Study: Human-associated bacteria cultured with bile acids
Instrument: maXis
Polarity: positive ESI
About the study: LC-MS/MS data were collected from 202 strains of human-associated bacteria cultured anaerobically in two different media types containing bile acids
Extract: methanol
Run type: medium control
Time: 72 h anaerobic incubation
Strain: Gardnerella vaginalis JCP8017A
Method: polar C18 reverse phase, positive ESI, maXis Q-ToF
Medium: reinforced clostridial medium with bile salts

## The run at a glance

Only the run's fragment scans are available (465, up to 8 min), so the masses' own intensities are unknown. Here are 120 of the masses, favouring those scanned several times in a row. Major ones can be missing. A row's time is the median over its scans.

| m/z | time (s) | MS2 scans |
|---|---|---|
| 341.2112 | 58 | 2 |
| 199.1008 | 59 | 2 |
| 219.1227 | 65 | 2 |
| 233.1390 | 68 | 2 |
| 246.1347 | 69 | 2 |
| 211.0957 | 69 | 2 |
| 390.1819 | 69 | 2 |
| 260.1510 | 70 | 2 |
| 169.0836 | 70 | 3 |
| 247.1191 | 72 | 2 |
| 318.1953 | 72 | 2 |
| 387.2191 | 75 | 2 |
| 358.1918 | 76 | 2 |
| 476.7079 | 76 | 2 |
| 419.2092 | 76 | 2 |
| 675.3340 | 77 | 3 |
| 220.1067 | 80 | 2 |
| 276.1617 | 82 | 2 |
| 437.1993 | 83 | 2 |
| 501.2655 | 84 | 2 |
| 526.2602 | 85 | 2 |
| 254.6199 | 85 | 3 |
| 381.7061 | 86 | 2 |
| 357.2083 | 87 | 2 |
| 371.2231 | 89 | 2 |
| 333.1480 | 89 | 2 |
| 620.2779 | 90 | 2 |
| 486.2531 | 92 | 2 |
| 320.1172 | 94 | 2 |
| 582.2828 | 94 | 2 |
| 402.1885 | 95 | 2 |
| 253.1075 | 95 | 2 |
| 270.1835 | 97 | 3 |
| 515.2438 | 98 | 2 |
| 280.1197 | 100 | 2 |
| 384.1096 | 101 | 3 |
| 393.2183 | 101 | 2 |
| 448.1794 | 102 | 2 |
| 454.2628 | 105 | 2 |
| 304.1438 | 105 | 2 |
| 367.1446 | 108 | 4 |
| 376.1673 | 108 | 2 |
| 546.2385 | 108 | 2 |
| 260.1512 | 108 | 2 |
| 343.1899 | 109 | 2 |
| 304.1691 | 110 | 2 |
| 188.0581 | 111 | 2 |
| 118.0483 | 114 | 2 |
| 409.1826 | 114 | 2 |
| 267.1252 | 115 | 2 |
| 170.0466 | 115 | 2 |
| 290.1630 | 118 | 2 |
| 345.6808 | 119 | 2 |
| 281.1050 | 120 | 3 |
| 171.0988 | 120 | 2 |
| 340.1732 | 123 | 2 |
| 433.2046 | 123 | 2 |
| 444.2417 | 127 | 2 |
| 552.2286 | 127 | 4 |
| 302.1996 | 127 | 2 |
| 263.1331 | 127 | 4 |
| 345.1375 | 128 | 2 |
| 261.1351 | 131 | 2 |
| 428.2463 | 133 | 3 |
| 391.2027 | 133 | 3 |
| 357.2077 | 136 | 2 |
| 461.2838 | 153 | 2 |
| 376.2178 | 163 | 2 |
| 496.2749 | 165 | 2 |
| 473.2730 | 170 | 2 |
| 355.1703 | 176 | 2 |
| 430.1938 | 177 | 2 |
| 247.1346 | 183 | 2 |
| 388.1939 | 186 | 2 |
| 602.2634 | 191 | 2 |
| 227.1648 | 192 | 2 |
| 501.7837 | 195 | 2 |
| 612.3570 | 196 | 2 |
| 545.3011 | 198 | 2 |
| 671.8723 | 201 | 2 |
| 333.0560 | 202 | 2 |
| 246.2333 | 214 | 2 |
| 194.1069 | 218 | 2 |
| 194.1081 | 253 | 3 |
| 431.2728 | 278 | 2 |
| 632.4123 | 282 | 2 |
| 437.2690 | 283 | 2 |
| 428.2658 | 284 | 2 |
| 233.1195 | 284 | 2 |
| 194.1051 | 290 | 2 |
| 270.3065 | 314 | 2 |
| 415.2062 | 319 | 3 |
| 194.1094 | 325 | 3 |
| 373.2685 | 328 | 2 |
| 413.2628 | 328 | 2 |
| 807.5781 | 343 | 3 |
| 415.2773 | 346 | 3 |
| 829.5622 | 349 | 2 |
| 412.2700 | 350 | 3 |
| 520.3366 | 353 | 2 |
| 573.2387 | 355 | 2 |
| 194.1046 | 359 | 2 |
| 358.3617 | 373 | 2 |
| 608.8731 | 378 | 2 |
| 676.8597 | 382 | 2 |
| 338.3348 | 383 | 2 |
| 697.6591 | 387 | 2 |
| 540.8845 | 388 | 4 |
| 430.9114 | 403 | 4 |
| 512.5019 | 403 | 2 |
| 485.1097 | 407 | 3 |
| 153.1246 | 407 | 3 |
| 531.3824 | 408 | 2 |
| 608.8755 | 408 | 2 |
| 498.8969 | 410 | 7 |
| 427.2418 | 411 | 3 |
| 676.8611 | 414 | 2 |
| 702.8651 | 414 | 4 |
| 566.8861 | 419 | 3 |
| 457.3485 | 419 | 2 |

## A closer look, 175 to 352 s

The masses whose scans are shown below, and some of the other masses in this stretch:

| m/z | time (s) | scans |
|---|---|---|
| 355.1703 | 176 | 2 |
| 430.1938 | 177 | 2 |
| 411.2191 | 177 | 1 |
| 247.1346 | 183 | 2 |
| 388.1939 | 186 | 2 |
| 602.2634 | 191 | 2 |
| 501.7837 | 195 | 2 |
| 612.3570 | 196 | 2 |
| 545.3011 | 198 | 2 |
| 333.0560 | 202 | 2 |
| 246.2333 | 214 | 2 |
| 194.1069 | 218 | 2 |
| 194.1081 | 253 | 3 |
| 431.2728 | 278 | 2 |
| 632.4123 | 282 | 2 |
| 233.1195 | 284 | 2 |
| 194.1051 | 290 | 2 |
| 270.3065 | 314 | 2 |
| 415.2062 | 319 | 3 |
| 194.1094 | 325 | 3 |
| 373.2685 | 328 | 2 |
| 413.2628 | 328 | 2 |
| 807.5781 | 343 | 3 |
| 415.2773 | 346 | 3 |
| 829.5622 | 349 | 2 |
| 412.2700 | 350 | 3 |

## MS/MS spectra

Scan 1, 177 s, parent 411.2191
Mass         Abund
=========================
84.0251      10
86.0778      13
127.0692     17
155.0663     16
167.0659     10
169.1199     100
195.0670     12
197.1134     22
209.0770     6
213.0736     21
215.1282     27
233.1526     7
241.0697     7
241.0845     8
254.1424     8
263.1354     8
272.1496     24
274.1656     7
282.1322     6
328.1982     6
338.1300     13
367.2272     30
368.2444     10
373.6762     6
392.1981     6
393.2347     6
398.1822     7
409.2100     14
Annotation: Likely formula C23H27FN4O2 ([M+H]+, ion C23H28FN4O2+). A better scan would help confirm this. Estimated probability 0.82.
Ranked candidates for C23H27FN4O2 [M+H]+: Famitinib, CCN(CC)CCN1CCc2[nH]c(C=C3C(=O)Nc4ccc(F)cc43)c(C)c2C1=O (37%); something else (63%)
Peaks: m/z 84.0251 C4H3FN+; m/z 209.0770 C15H10F+; m/z 215.1282 C12H15N4+; m/z 233.1526 C15H21O2+; m/z 338.1300 C19H17FN3O2+ loss of C4H11N; m/z 367.2272 C22H28FN4+ loss of CO2

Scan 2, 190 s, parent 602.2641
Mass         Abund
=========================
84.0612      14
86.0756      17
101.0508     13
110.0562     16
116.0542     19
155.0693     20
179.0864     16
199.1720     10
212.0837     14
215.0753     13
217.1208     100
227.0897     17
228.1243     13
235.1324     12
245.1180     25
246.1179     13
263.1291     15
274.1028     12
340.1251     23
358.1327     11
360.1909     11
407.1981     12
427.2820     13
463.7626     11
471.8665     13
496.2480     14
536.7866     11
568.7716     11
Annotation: Likely formula C29H39N5O7S ([M+H]+, ion C29H40N5O7S+). A better scan would help confirm this. Estimated probability 0.91.
Ranked candidates for C29H39N5O7S [M+H]+: CSCCC(NC(=O)C1CCC(=O)N1)C(=O)N1CCCC1C(=O)NC(Cc1ccccc1)C(=O)N1CCCC1C(=O)O (in silico) (20%); something else (80%)
Peaks: m/z 155.0693 C8H11O3+; m/z 179.0864 C14H11+; m/z 217.1208 C12H15N3O+•; m/z 227.0897 C15H15S+; m/z 235.1324 C14H19O3+; m/z 245.1180 C15H17O3+; m/z 246.1179 C14H18N2S+•; m/z 274.1028 C10H16N3O6+; m/z 340.1251 C13H18N5O6+

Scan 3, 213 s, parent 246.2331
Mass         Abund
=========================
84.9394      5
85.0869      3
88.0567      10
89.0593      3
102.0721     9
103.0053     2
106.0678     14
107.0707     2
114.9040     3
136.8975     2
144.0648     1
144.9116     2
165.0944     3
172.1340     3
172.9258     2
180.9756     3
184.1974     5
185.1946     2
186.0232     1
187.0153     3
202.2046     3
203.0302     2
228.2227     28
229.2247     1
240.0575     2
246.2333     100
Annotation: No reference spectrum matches. No formula scored well. Mass differences fit H2O to 228.2227.

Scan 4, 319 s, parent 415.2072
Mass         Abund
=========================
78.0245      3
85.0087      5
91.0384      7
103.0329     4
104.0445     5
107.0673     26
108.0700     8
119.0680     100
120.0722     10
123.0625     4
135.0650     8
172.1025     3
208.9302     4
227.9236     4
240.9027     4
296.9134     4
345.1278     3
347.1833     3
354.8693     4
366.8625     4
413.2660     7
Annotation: Best ion formula, uncertain: C22H32NaO6+. A better scan would help confirm this.

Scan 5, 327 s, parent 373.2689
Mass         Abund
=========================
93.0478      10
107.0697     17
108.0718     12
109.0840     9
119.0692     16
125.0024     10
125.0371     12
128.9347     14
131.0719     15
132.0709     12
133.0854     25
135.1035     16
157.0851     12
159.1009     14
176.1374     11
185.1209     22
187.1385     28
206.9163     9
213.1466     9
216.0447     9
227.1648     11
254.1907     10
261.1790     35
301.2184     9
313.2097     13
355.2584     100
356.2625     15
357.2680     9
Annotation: Best ion formula, uncertain: C19H37N2O5+. Estimated probability 0.60.
Ranked candidates for C19H36N2O5 [M+H]+: Lipoxamycin, CC(C)CCCC(=O)CCCCCCC(=O)CCN(O)C(=O)C(N)CO (44%); 2-amino-N-(3,10-dioxohexadecyl)-N,3-dihydroxypropanamide, CCCCCCC(=O)CCCCCCC(=O)CCN(O)C(=O)C(N)CO (4%); something else (52%)
Peaks: m/z 107.0697 C4H11O3+; m/z 131.0719 C9H9N+•; m/z 135.1035 C9H13N+•; m/z 157.0851 C8H13O3+; m/z 159.1009 C8H15O3+; m/z 185.1209 C13H15N+•; m/z 227.1648 C13H23O3+; m/z 254.1907 C18H24N+; m/z 355.2584 C19H35N2O4+ loss of H2O

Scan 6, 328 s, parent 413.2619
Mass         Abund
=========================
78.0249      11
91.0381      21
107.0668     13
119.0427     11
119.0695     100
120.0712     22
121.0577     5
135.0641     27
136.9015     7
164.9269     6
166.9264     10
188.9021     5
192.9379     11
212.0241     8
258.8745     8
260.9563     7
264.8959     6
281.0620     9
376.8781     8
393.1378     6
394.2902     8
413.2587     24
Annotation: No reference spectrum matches. No formula scored well. Small ions: 119.0695 C5H11O3+, 91.0381 C3H7O3+.

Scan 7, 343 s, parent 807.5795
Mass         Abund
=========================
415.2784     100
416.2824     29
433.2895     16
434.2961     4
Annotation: Best ion formula, uncertain: C48H80NaO8+.

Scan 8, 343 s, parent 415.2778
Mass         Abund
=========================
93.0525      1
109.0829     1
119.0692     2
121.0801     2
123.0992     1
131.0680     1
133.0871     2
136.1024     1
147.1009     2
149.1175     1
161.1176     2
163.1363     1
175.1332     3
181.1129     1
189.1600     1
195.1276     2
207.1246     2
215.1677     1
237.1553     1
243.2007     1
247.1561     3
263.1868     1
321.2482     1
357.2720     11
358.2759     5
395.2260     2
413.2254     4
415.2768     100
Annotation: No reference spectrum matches. No formula scored well. Small ions: 161.1176 C8H17O3+, 149.1175 C7H17O3+.

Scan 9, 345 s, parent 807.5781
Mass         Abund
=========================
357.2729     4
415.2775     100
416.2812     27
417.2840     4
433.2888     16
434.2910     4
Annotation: Best ion formula, uncertain: C48H80NaO8+. A better scan would help confirm this. Some main peaks are unassigned, so the spectrum may be mixed.

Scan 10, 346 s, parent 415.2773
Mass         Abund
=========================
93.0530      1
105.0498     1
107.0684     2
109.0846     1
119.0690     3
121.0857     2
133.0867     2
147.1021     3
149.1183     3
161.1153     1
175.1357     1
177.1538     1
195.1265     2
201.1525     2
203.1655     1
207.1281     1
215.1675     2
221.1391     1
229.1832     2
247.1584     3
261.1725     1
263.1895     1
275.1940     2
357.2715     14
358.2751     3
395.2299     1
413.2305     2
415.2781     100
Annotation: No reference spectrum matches. No formula scored well. Small ions: 147.1021 C7H15O3+, 133.0867 C6H13O3+, 121.0857 C5H13O3+.

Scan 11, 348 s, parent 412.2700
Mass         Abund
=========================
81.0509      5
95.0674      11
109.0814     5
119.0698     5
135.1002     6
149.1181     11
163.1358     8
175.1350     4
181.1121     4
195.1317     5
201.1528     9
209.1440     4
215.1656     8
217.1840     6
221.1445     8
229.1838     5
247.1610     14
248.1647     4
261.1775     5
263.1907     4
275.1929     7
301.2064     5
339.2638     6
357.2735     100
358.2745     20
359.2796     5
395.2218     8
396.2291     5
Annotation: Best ion formula, uncertain: C22H38NO6+. A better scan would help confirm this. Some main peaks are unassigned, so the spectrum may be mixed.

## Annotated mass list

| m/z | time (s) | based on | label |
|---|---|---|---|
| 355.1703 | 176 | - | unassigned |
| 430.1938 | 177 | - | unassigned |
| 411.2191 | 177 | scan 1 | probably C23H27FN4O2 [M+H]+ |
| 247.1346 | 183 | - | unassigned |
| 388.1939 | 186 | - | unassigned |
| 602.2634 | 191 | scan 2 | probably C29H39N5O7S [M+H]+ |
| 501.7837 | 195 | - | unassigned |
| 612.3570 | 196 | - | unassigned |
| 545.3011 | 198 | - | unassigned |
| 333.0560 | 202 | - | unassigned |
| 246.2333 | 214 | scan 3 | unassigned |
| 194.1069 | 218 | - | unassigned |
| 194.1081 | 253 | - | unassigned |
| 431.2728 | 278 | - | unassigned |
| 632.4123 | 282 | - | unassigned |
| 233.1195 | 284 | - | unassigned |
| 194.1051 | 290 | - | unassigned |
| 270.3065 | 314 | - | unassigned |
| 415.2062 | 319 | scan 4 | tentatively C22H32NaO6+ |
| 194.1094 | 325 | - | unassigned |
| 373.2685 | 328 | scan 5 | tentatively C19H37N2O5+ |
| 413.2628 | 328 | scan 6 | unassigned |
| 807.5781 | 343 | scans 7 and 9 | tentatively C48H80NaO8+ |
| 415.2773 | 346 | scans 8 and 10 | unassigned |
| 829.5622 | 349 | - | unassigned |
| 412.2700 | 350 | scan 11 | tentatively C22H38NO6+ (the spectrum may be mixed) |